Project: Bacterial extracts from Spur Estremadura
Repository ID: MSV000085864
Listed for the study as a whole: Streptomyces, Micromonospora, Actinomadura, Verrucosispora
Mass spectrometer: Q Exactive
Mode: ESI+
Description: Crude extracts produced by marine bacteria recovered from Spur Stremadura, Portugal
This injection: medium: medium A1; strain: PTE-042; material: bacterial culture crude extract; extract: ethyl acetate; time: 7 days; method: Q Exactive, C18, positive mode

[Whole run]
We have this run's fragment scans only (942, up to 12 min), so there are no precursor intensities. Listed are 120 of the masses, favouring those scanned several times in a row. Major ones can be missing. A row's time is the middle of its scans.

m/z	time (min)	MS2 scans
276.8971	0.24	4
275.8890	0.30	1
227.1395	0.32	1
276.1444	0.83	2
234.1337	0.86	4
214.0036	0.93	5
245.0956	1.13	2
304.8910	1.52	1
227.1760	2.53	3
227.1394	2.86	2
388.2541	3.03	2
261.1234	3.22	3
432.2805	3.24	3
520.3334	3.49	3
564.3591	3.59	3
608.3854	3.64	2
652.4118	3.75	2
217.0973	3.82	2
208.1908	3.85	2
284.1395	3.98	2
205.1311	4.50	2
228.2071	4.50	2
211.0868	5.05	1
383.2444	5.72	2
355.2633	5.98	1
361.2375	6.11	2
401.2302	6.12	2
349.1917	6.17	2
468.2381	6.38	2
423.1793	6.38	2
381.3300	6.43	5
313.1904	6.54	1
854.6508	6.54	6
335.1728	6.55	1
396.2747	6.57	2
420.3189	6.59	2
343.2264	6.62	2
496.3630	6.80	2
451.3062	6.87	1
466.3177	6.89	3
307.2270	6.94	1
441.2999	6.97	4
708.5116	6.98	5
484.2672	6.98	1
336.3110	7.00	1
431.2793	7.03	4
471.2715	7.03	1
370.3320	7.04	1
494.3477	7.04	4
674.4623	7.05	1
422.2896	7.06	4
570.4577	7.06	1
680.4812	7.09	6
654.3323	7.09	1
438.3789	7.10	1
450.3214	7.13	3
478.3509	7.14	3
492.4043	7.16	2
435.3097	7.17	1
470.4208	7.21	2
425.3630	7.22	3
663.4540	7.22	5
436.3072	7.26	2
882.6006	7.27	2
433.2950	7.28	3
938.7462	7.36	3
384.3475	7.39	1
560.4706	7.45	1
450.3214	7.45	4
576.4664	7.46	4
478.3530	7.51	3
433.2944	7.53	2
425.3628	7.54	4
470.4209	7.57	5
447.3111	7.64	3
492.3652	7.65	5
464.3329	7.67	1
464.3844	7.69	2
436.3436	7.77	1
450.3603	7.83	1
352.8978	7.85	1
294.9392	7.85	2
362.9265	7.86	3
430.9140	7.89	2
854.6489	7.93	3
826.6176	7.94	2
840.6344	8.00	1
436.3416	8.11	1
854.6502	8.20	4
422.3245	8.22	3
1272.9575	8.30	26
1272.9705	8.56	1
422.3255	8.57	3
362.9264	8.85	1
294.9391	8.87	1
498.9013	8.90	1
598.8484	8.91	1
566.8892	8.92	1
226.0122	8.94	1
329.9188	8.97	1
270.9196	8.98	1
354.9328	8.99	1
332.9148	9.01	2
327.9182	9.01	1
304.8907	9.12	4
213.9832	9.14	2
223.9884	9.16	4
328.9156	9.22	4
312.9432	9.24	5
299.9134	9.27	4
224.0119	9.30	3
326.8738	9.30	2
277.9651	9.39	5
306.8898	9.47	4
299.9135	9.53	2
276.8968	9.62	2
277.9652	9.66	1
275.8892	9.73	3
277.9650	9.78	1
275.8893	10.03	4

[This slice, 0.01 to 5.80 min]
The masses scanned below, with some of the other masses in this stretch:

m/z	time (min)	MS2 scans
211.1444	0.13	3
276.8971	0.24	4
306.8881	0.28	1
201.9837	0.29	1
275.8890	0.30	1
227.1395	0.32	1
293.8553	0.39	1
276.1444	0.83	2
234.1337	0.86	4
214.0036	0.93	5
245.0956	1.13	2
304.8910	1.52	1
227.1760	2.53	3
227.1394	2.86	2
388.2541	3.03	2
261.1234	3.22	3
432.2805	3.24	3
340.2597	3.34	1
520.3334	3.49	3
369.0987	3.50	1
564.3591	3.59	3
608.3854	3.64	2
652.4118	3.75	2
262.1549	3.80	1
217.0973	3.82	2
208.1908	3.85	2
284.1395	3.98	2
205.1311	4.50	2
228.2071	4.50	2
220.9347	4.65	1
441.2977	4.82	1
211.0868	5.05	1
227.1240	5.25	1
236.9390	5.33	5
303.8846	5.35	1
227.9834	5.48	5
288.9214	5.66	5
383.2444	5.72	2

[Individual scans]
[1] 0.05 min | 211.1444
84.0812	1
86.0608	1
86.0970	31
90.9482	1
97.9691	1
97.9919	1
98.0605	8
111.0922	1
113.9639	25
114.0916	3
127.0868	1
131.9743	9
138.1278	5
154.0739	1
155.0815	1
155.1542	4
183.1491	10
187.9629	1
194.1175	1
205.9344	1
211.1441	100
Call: C11H19N2O2+; most likely C11H18N2O2 as [M+H]+. No structure assigned. (p = 0.92). Likely class: Carboxylic acids and derivatives.
Fragment ions:
- 86.0970 C5H12N+
- 98.0605 C5H8NO+
- 114.0916 C6H12NO+ (loss of C5H7NO)
- 138.1278 C9H16N+ (loss of C2H3NO2)
- 155.1542 C9H19N2+ (loss of C2O2)
- 183.1491 C10H19N2O+ (loss of CO)
- 211.1441 C11H19N2O2+ precursor

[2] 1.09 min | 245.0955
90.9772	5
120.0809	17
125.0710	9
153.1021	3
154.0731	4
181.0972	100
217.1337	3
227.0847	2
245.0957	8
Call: C10H17N2O3S+; most likely C10H16N2O3S as [M+H]+. No structure assigned. (p = 0.99). Likely class: Carboxylic acids and derivatives.
Fragment ions:
- 120.0809 C8H10N+
- 125.0710 C6H9N2O+
- 181.0972 C9H13N2O2+ (loss of CH4OS)
- 245.0957 C10H17N2O3S+ precursor
Ranked candidates for C10H16N2O3S [M+H]+:
- Cyclo(L-Pro-OMet), C[S+]([O-])CCC1NC(=O)C2CCCN2C1=O 24%
- something else 76%

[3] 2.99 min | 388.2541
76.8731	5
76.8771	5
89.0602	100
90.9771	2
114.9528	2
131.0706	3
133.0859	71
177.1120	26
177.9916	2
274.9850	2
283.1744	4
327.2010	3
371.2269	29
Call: [M+NH4]+ of C16H34O9: Octaethylene glycol, OCCOCCOCCOCCOCCOCCOCCOCCO. (p = 0.90). Likely class: Organooxygen compounds.
Fragment ions:
- 89.0602 C4H9O2+ (*CCOCCO)
- 133.0859 C6H13O3+ (*CCOCCOCCO)
- 177.1120 C8H17O4+ (*CCOCCOCCOCCO)
- 371.2269 C16H35O9+ (loss of NH3)
Ranked candidates for C16H34O9 [M+NH4]+:
- Octaethylene glycol, OCCOCCOCCOCCOCCOCCOCCOCCO 90%
- something else 10%

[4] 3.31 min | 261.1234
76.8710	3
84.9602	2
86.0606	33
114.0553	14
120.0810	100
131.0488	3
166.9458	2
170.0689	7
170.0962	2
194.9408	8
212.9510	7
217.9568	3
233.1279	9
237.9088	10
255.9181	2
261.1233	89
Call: C14H16N2O3, [M+H]+: cyclo(Phe-4-Hyp) or an isomer (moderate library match). O=C1NC(Cc2ccccc2)C(=O)N2CC(O)CC12 The isomer cyclo(-L-Phe-D-6-Hyp) (O=C1C(Cc2ccccc2)NC(=O)C2(O)CCCN12) fits about as well. Class: Carboxylic acids and derivatives.
Fragment ions:
- 114.0553 C5H8NO2+
- 120.0810 C8H10N+
- 131.0488 C9H7O+
- 233.1279 C13H17N2O2+ (loss of CO)
- 261.1233 C14H17N2O3+ precursor

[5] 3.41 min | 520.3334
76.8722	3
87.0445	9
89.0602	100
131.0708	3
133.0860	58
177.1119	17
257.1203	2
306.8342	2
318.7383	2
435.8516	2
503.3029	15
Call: Level 2: undecaethylene glycol | C22H46O12 | [M+NH4]+ | OCCOCCOCCOCCOCCOCCOCCOCCOCCOCCOCCO. (Organic oxygen compounds > Organooxygen compounds).
Fragment ions:
- 87.0445 C4H7O2+
- 89.0602 C4H9O2+ (*CCOCCO)
- 131.0708 C6H11O3+
- 133.0860 C6H13O3+ (*CCOCCOCCO)
- 177.1119 C8H17O4+ (*CCOCCOCCOCCO)

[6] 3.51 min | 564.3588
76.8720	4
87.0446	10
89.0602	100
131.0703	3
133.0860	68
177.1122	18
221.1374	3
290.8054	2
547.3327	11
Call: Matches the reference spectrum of dodecaethylene glycol. Formula C24H50O13, ion [M+NH4]+, structure O(CCOCCOCCO)CCOCCOCCOCCOCCOCCOCCOCCOCCO. Class: Organic oxygen compounds / Organooxygen compounds.
Fragment ions:
- 87.0446 C4H7O2+
- 89.0602 C4H9O2+ (*CCOCCO)
- 131.0703 C6H11O3+
- 133.0860 C6H13O3+ (*CCOCCOCCO)
- 177.1122 C8H17O4+ (*CCOCCOCCOCCO)
- 547.3327 C24H51O13+ (loss of NH3)

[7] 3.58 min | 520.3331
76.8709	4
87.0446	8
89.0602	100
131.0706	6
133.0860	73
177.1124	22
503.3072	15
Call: C22H46O12, seen as [M+NH4]+. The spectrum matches undecaethylene glycol, OCCOCCOCCOCCOCCOCCOCCOCCOCCOCCOCCO (MSI level 2). (Organooxygen compounds).
Fragment ions:
- 87.0446 C4H7O2+
- 89.0602 C4H9O2+ (*CCOCCO)
- 131.0706 C6H11O3+
- 133.0860 C6H13O3+ (*CCOCCOCCO)
- 177.1124 C8H17O4+ (*CCOCCOCCOCCO)
- 503.3072 C22H47O12+ (loss of NH3)

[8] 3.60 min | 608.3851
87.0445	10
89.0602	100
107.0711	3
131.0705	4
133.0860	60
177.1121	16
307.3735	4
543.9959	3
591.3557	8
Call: [M+NH4]+ of C26H54O14. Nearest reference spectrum HO-PEG13-OH, OCCOCCOCCOCCOCCOCCOCCOCCOCCOCCOCCOCCOCCO; the fit is partial, so an isomer is as likely.
Fragment ions:
- 87.0445 C4H7O2+
- 89.0602 C4H9O2+
- 133.0860 C6H13O3+
- 177.1121 C8H17O4+

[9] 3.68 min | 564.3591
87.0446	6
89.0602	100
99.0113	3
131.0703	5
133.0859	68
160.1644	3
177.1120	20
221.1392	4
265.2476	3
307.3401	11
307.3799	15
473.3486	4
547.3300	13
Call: Tentative: dodecaethylene glycol (C24H50O13, [M+NH4]+), OCCOCCOCCOCCOCCOCCOCCOCCOCCOCCOCCOCCO, or a close isomer. Compound class: Organic oxygen compounds > Organooxygen compounds.
Fragment ions:
- 87.0446 C4H7O2+
- 89.0602 C4H9O2+
- 131.0703 C6H11O3+
- 133.0859 C6H13O3+
- 177.1120 C8H17O4+
- 221.1392 C10H21O5+

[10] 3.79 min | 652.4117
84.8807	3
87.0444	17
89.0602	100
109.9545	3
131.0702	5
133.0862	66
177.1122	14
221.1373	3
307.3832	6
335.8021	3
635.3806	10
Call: C28H58O15, [M+NH4]+: HO-PEG14-OH or an isomer (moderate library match). OCCOCCOCCOCCOCCOCCOCCOCCOCCOCCOCCOCCOCCOCCO.
Fragment ions:
- 87.0444 C4H7O2+
- 89.0602 C4H9O2+
- 131.0702 C6H11O3+
- 133.0862 C6H13O3+
- 177.1122 C8H17O4+

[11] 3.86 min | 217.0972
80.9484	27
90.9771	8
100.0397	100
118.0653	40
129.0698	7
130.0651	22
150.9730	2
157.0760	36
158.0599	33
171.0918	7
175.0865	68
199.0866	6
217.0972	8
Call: Ion formula C12H13N2O2+; adduct and structure open. (p = 1.00).
Fragment ions:
- 100.0397 C4H6NO2+
- 118.0653 C8H8N+ (loss of C4H5NO2)
- 129.0698 C10H9+ (loss of C2H4N2O2)
- 130.0651 C9H8N+ (loss of C3H5NO2)
- 157.0760 C10H9N2+ (loss of C2H4O2)
- 158.0599 C10H8NO+ (loss of C2H5NO)
- 171.0918 C11H11N2+ (loss of CH2O2)
- 175.0865 C10H11N2O+ (loss of C2H2O)
- 199.0866 C12H11N2O+ (loss of H2O)
- 217.0972 C12H13N2O2+ precursor

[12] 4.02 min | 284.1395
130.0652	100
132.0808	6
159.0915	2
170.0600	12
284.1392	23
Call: [M+H]+, C16H17N3O2, O=C1NC(Cc2c[nH]c3ccccc23)C(=O)N2CCCC12, cyclo(L-Trp-L-Pro) [level 2]. (Organic acids and derivatives > Carboxylic acids and derivatives).
Fragment ions:
- 130.0652 C9H8N+ indolylmethyl (quinolinium)
- 132.0808 C9H10N+ (*Cc1c[nH]c2ccccc12)
- 159.0915 C10H11N2+ tryptophan immonium
- 170.0600 C11H8NO+
- 284.1392 C16H18N3O2+ precursor

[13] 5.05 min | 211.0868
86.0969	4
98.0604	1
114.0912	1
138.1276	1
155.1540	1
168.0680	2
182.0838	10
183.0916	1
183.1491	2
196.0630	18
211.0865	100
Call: C13H11N2O+; most likely C13H10N2O as [M+H]+. No structure assigned. (p = 0.97). Likely class: Diazanaphthalenes.
Fragment ions:
- 168.0680 C11H8N2+•
- 182.0838 C12H10N2+•
- 183.0916 C12H11N2+ (loss of CO)
- 196.0630 C12H8N2O+•
- 211.0865 C13H11N2O+ precursor
Ranked candidates for C13H10N2O [M+H]+:
- 1-Methoxyphenazine, COc1cccc2nc3ccccc3nc12 46%
- Pyocyanin, C[n+]1c2ccccc2nc2c([O-])cccc21 8%
- something else 46%

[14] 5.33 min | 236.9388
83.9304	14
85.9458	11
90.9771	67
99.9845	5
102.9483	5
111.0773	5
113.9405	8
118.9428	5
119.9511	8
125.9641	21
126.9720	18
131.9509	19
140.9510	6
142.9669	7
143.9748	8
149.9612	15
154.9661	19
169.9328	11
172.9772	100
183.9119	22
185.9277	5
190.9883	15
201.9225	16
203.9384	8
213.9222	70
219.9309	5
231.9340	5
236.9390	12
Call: Reads as inorganic or metal-containing ion. (p = 0.80)

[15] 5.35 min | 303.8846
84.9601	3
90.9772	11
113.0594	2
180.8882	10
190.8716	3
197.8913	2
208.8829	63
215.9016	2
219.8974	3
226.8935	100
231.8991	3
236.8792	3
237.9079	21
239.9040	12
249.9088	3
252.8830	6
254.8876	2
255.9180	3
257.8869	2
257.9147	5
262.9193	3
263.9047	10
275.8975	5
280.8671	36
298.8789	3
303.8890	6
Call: Reads as inorganic or metal-containing ion. (p = 0.80)

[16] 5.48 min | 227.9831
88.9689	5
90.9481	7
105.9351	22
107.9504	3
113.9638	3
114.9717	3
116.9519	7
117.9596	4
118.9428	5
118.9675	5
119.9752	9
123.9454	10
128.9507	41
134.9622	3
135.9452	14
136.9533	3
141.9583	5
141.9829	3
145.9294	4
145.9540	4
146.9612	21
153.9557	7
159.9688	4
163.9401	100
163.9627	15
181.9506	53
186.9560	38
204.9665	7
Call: Reads as inorganic or metal-containing ion. (p = 0.80)

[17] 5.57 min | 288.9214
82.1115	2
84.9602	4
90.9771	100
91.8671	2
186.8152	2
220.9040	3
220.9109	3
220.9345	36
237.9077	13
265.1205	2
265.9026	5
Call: Reads as inorganic or metal-containing ion. (p = 0.80)

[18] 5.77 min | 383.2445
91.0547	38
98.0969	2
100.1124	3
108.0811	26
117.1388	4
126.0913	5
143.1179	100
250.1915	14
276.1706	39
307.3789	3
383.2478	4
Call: [M+H]+ of C22H30N4O2, probably 1-benzyl-3-[6-(benzylcarbamoylamino)hexyl]urea, O=C(NCCCCCCNC(=O)NCc1ccccc1)NCc1ccccc1. (p = 0.74). Likely class: Benzene and substituted derivatives.
Fragment ions:
- 91.0547 C7H7+ benzyl/tropylium
- 108.0811 C7H10N+ (*NCc1ccccc1)
- 126.0913 C7H12NO+
- 143.1179 C7H15N2O+
- 250.1915 C14H24N3O+ (*NCCCCCCNC(=O)NCc1ccccc1)
- 276.1706 C15H22N3O2+ (*C(=O)NCCCCCCNC(=O)NCc1ccccc1)
- 383.2478 C22H31N4O2+ precursor
Ranked candidates for C22H30N4O2 [M+H]+:
- 1-benzyl-3-[6-(benzylcarbamoylamino)hexyl]urea, O=C(NCCCCCCNC(=O)NCc1ccccc1)NCc1ccccc1 74%
- something else 26%

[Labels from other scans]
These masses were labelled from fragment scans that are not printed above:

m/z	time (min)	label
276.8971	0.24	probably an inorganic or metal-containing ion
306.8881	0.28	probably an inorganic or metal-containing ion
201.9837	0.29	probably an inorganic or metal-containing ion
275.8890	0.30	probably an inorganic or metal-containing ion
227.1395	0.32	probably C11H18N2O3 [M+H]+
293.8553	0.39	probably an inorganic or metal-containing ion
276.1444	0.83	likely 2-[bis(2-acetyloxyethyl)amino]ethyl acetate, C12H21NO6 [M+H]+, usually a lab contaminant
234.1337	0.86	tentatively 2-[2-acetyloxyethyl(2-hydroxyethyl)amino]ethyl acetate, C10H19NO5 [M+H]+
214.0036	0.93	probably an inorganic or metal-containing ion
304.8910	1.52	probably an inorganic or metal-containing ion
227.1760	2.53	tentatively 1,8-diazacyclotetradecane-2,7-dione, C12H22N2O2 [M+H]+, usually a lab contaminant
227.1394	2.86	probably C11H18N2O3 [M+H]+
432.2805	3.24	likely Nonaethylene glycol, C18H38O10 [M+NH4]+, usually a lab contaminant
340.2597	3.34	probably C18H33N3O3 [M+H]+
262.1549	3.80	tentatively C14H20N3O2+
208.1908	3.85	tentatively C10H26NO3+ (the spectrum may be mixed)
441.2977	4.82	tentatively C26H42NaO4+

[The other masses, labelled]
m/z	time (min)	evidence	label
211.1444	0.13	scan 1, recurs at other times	probably C11H18N2O2 [M+H]+ (perhaps background, or a peak's tail)
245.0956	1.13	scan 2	probably C10H16N2O3S [M+H]+
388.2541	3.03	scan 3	Octaethylene glycol, C16H34O9 [M+NH4]+, usually a lab contaminant
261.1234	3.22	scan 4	tentatively cyclo(Phe-4-Hyp) or an isomer, C14H16N2O3 [M+H]+
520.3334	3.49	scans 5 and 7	putatively undecaethylene glycol, C22H46O12 [M+NH4]+, usually a lab contaminant
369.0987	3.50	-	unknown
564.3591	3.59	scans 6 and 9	putatively dodecaethylene glycol, C24H50O13 [M+NH4]+, usually a lab contaminant
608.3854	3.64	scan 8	tentatively HO-PEG13-OH or an isomer, C26H54O14 [M+NH4]+, usually a lab contaminant
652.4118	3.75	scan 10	tentatively HO-PEG14-OH or an isomer, C28H58O15 [M+NH4]+, usually a lab contaminant
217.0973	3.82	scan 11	C12H13N2O2+
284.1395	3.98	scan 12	putatively cyclo(L-Trp-L-Pro), C16H17N3O2 [M+H]+
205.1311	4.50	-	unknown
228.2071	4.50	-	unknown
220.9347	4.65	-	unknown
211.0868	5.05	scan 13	probably C13H10N2O [M+H]+
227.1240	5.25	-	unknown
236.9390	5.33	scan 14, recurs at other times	probably an inorganic or metal-containing ion (perhaps background, or a peak's tail)
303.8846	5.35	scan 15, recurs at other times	probably an inorganic or metal-containing ion (perhaps background, or a peak's tail)
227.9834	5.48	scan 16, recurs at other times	probably an inorganic or metal-containing ion (perhaps background, or a peak's tail)
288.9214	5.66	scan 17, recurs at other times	probably an inorganic or metal-containing ion (perhaps background, or a peak's tail)
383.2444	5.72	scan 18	likely 1-benzyl-3-[6-(benzylcarbamoylamino)hexyl]urea, C22H30N4O2 [M+H]+, usually a lab contaminant